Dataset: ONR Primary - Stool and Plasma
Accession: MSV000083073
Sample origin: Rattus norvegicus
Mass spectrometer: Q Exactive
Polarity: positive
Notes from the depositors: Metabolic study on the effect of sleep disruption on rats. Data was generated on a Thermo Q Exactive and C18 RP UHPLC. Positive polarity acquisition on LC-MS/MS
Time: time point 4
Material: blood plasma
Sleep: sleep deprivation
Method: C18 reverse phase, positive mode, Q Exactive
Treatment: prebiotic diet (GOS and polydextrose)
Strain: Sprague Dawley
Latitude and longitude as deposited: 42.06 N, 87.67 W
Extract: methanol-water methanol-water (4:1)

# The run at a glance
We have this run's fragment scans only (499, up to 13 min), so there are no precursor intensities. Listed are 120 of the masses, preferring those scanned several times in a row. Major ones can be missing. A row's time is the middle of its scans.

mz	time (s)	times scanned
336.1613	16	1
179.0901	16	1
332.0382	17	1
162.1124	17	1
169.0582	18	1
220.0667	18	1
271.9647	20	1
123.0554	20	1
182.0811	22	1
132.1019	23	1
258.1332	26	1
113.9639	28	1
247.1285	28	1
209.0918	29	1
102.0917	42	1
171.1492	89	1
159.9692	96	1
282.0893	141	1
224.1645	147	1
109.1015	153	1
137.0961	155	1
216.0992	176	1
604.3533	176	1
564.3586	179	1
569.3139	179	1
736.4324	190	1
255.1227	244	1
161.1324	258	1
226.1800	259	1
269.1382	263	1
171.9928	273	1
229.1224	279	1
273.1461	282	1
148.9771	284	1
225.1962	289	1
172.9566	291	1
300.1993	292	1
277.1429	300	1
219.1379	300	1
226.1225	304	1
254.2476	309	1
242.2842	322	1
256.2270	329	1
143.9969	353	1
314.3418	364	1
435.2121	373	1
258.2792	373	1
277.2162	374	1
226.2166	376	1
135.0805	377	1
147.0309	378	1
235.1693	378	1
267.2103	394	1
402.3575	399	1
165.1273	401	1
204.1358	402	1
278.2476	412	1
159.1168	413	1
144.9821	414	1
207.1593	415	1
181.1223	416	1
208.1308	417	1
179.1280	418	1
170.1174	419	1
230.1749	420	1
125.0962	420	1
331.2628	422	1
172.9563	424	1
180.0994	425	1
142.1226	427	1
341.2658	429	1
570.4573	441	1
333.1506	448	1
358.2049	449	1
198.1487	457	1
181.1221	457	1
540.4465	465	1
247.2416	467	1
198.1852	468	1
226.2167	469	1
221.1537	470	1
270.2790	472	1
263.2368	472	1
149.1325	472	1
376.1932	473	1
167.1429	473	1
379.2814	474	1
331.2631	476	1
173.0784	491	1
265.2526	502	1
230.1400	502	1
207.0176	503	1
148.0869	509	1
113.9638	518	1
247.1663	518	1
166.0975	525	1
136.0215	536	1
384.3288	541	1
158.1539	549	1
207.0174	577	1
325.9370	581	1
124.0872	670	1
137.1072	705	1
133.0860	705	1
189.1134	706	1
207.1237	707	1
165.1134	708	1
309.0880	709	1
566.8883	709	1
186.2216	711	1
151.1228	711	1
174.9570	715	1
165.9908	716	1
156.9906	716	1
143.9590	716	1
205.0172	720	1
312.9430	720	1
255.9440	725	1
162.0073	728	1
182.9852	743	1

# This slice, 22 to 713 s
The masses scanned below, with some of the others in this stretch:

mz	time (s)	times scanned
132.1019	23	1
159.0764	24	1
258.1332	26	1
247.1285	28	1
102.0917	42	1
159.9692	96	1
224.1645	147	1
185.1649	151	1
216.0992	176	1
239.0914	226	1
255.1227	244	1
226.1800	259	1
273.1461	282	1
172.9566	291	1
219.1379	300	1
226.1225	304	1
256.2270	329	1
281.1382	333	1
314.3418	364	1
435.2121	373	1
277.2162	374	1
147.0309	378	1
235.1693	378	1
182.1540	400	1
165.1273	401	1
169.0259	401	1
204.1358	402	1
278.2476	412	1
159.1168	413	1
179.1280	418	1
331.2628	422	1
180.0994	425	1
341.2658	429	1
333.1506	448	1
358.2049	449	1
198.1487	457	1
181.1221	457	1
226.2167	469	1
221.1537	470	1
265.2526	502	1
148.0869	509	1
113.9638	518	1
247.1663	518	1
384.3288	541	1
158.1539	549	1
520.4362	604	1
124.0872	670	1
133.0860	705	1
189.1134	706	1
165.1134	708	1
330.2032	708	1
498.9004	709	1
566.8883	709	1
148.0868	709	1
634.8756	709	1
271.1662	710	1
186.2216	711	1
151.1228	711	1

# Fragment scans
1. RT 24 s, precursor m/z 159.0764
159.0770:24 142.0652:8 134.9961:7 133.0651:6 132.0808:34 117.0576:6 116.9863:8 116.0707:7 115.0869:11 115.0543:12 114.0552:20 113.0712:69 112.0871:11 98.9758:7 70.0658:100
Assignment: Ion formula C6H11N2O3+; adduct and structure open. Confidence 0.99.
Peak assignments:
- 70.0658: C4H8N+ (loss of C2H3NO3)
- 113.0712: C5H9N2O+ (loss of CH2O2)
- 114.0552: C5H8NO2+ (loss of CH3NO)
- 115.0869: C5H11N2O+ (loss of CO2)
- 116.0707: C5H10NO2+ (loss of HNCO)
- 159.0770: C6H11N2O3+ (precursor)

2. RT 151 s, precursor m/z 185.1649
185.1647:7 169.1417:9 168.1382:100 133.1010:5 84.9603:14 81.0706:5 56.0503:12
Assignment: Ion formula C10H21N2O+; adduct and structure open. Confidence 0.99.
Peak assignments:
- 56.0503: C3H6N+
- 81.0706: C6H9+
- 168.1382: C10H18NO+ (loss of NH3)
- 185.1647: C10H21N2O+ (precursor)

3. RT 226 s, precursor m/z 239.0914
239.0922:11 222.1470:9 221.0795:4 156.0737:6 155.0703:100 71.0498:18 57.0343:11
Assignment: C12H15O5+; most likely C12H14O5 as [M+H]+. No structure assigned. Confidence 0.92.
Peak assignments:
- 57.0343: C3H5O+
- 71.0498: C4H7O+
- 155.0703: C8H11O3+ (loss of C4H4O2)
- 239.0922: C12H15O5+ (precursor)

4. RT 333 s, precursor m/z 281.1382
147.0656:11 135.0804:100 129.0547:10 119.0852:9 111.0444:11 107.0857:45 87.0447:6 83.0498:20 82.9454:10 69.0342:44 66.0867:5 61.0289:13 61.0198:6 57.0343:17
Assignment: Ion formula C15H21O5+; adduct and structure open. Confidence 1.00.
Chance of each structure for C15H22O6 [M+H-H2O]+:
- 0.27 Cc1ccc(C2OC(CO)C(O)C(C(O)CO)O2)cc1C
- 0.09 Cc1ccc(C2OCC(O)C(C(O)C(O)CO)O2)cc1C
- 0.07 Cc1ccc(C2OCC(O)C(C(O)C(O)CO)O2)c(C)c1
- 0.57 other
Peak assignments:
- 57.0343: C3H5O+
- 61.0289: C2H5O2+
- 69.0342: C4H5O+
- 83.0498: C5H7O+
- 87.0447: C4H7O2+
- 107.0857: C8H11+
- 111.0444: C6H7O2+
- 119.0852: C9H11+
- 129.0547: C6H9O3+
- 135.0804: C9H11O+
- 147.0656: C6H11O4+

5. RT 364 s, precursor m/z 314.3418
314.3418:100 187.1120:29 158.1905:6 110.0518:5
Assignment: Ion formula probably C20H44NO+.

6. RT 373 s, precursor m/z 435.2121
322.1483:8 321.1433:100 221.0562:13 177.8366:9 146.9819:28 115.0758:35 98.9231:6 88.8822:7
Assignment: C18H37NaO8P+; most likely C18H37O8P as [M+Na]+. No structure assigned. Confidence 0.96. Likely class: Organic phosphoric acids and derivatives.
Chance of each structure for C18H37O8P [M+Na]+:
- 0.11 bis(2-butoxyethyl) 2-(4-oxobutoxy)ethyl phosphate, CCCCOCCOP(=O)(OCCOCCCC)OCCOCCCC=O
- 0.08 CCCCOCCOP(=O)(OCCOCCCC)OCCOC(=O)CCC (in silico)
- 0.03 CCCCOCCOP(=O)(OCCOCCCC)OCCOC(=O)C(C)C (in silico)
- 0.78 other
Peak assignments:
- 115.0758: C6H11O2+
- 146.9819: C2H5NaO4P+
- 221.0562: C6H15NaO5P+
- 321.1433: C12H27NaO6P+

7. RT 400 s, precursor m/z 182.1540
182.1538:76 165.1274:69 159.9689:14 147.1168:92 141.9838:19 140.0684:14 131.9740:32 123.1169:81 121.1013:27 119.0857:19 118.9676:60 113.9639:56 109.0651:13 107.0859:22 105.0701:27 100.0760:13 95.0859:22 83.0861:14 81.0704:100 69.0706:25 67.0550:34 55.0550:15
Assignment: Ion formula C11H20NO+; adduct and structure open. Confidence 0.97.
Peak assignments:
- 55.0550: C4H7+
- 67.0550: C5H7+
- 69.0706: C5H9+
- 81.0704: C6H9+
- 83.0861: C6H11+ (loss of C5H9NO)
- 95.0859: C7H11+ (loss of C4H9NO)
- 100.0760: C5H10NO+ (loss of C6H10)
- 105.0701: C8H9+
- 107.0859: C8H11+ (loss of C3H9NO)
- 109.0651: C7H9O+ (loss of C4H11N)
- 119.0857: C9H11+
- 121.1013: C9H13+ (loss of C2H7NO)
- 123.1169: C9H15+ (loss of C2H5NO)
- 147.1168: C11H15+ (loss of H2O + NH3)
- 165.1274: C11H17O+ (loss of NH3)
- 182.1538: C11H20NO+ (precursor)

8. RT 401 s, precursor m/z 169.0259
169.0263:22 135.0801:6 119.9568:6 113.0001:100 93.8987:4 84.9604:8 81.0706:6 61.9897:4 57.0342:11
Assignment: Formula candidates: C4H10O5P+, score 0.29.

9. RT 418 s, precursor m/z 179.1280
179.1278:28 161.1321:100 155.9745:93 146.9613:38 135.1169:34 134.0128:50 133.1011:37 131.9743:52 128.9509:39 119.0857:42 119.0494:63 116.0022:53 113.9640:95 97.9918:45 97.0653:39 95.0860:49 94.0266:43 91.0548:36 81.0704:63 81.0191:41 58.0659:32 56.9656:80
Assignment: Unassigned.

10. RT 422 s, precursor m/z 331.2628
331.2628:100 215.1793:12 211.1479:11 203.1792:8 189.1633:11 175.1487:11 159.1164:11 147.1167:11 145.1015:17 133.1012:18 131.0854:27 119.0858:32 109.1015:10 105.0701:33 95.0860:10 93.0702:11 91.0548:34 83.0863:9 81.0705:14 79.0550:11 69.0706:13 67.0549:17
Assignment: Ion formula C22H35O2+; adduct and structure open. Confidence 1.00.
Peak assignments:
- 67.0549: C5H7+
- 69.0706: C5H9+
- 79.0550: C6H7+
- 81.0705: C6H9+
- 83.0863: C6H11+
- 91.0548: C7H7+
- 93.0702: C7H9+
- 95.0860: C7H11+
- 105.0701: C8H9+
- 109.1015: C8H13+
- 119.0858: C9H11+
- 131.0854: C10H11+
- 133.1012: C10H13+
- 145.1015: C11H13+
- 147.1167: C11H15+
- 159.1164: C12H15+
- 175.1487: C13H19+
- 189.1633: C14H21+
- 203.1792: C15H23+
- 215.1793: C16H23+
- 331.2628: C22H35O2+ (precursor)

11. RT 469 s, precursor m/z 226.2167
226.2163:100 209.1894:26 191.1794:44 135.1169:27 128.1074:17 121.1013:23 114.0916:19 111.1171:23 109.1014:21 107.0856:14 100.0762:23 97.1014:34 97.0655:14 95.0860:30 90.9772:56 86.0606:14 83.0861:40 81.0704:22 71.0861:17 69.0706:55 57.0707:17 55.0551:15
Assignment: Ion formula C14H28NO+; adduct and structure open. Confidence 1.00.
Peak assignments:
- 55.0551: C4H7+
- 57.0707: C4H9+
- 69.0706: C5H9+
- 71.0861: C5H11+
- 81.0704: C6H9+
- 83.0861: C6H11+
- 86.0606: C4H8NO+
- 95.0860: C7H11+
- 97.0655: C6H9O+
- 97.1014: C7H13+
- 100.0762: C5H10NO+
- 107.0856: C8H11+
- 109.1014: C8H13+
- 111.1171: C8H15+
- 114.0916: C6H12NO+
- 121.1013: C9H13+
- 128.1074: C7H14NO+ (loss of C7H14)
- 191.1794: C14H23+ (loss of H2O + NH3)
- 209.1894: C14H25O+ (loss of NH3)
- 226.2163: C14H28NO+ (precursor)

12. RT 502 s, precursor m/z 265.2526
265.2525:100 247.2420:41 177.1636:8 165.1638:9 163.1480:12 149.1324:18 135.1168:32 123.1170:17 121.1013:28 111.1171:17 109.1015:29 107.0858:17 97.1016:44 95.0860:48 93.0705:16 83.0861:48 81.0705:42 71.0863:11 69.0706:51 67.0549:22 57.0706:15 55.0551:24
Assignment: C18H33O+; most likely C18H34O2 as [M+H-H2O]+. No structure assigned. Confidence 0.93. Likely class: Fatty Acyls.
Peak assignments:
- 55.0551: C4H7+
- 57.0706: C4H9+
- 67.0549: C5H7+
- 69.0706: C5H9+
- 71.0863: C5H11+
- 81.0705: C6H9+
- 83.0861: C6H11+
- 93.0705: C7H9+
- 95.0860: C7H11+
- 97.1016: C7H13+
- 107.0858: C8H11+
- 109.1015: C8H13+
- 111.1171: C8H15+
- 121.1013: C9H13+
- 123.1170: C9H15+
- 135.1168: C10H15+
- 149.1324: C11H17+
- 163.1480: C12H19+
- 165.1638: C12H21+
- 177.1636: C13H21+ (loss of C5H12O)
- 247.2420: C18H31+ (loss of H2O)
- 265.2525: C18H33O+ (precursor)

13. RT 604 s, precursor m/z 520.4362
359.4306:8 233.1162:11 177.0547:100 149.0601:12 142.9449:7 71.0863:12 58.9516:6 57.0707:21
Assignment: C32H58NO4+; most likely C32H54O4 as [M+NH4]+. No structure assigned. Confidence 0.99.
Peak assignments:
- 57.0707: C4H9+
- 71.0863: C5H11+
- 149.0601: C9H9O2+
- 177.0547: C10H9O3+

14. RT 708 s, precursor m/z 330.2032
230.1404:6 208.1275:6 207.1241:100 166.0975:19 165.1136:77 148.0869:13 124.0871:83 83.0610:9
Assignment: Ion formula probably C16H24N7O+. This ion alone may not settle the call. Confidence 0.50.
Peak assignments:
- 83.0610: C4H7N2+
- 124.0871: C6H10N3+
- 148.0869: C8H10N3+
- 165.1136: C8H13N4+
- 166.0975: C8H12N3O+
- 207.1241: C10H15N4O+
- 230.1404: C12H16N5+

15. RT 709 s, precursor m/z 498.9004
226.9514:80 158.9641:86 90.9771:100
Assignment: Reads as salt cluster ion. Confidence 0.96.

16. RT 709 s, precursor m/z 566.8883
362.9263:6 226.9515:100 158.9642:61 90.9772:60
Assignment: Reads as salt cluster ion. Confidence 0.80.

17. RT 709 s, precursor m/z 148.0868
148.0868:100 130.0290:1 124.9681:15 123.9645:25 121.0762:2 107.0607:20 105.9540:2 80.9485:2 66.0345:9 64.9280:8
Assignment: Ion formula probably C8H10N3+.

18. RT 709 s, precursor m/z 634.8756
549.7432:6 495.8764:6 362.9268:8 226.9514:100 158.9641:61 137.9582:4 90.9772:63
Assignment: Reads as salt cluster ion. Confidence 0.80.

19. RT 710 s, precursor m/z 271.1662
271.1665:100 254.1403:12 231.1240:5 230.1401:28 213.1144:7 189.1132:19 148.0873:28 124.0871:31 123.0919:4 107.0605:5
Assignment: Ion formula probably C14H19N6+. Confidence 0.58.
Peak assignments:
- 107.0605: C6H7N2+
- 123.0919: C7H11N2+
- 124.0871: C6H10N3+
- 148.0873: C8H10N3+
- 189.1132: C10H13N4+ (loss of C4H6N2)
- 213.1144: C12H13N4+ (loss of C2H6N2)
- 230.1401: C12H16N5+ (loss of C2H3N)
- 254.1403: C14H16N5+ (loss of NH3)
- 271.1665: C14H19N6+ (precursor)

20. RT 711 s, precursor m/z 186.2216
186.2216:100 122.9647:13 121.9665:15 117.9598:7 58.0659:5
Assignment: Ion formula probably C12H28N+.

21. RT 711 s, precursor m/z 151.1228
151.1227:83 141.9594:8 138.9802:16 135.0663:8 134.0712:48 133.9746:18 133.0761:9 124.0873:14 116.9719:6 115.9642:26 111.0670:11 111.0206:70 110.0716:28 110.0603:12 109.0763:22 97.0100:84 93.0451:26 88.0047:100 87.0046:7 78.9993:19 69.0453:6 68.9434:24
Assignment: Ion formula probably C9H15N2+. The call may need more than this one scan. Some main peaks are unassigned, so the spectrum may be mixed.

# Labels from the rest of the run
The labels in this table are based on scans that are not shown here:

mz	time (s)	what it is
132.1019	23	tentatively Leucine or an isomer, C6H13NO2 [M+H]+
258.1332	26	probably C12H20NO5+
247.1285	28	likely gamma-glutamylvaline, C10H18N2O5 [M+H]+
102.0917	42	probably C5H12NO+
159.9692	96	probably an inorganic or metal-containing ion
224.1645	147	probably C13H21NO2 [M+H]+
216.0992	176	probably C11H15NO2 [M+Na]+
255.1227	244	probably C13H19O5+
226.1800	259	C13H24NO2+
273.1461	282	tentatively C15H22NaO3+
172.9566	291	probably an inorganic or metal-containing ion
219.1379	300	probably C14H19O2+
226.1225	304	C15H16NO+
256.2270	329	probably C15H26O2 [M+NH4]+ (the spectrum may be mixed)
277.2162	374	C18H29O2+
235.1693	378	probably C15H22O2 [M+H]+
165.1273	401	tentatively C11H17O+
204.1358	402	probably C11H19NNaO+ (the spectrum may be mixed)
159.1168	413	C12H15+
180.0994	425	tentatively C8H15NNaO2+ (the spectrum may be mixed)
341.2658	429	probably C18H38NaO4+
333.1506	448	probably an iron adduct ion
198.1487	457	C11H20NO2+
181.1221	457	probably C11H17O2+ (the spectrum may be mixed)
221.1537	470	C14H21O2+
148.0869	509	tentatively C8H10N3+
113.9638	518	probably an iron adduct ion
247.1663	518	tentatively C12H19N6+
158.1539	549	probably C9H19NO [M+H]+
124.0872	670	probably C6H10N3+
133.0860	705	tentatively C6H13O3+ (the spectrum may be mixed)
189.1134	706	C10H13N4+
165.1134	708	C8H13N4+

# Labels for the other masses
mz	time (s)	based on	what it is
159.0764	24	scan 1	C6H11N2O3+
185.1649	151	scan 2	C10H21N2O+
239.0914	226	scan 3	probably C12H14O5 [M+H]+
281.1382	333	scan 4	C15H21O5+
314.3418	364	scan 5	tentatively C20H44NO+
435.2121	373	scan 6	probably C18H37O8P [M+Na]+
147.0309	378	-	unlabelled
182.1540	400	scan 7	C11H20NO+
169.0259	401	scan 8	unlabelled
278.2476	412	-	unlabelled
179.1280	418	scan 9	unlabelled
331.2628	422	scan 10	C22H35O2+
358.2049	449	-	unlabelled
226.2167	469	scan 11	C14H28NO+
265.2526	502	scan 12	probably C18H34O2 [M+H-H2O]+
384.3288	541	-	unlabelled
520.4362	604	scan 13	probably C32H54O4 [M+NH4]+
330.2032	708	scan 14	tentatively C16H24N7O+
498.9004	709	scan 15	probably a salt cluster ion
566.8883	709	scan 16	probably a salt cluster ion
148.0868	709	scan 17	tentatively C8H10N3+
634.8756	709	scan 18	probably a salt cluster ion
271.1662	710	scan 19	tentatively C14H19N6+
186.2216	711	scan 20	tentatively C12H28N+
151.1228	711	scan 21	tentatively C9H15N2+ (the spectrum may be mixed)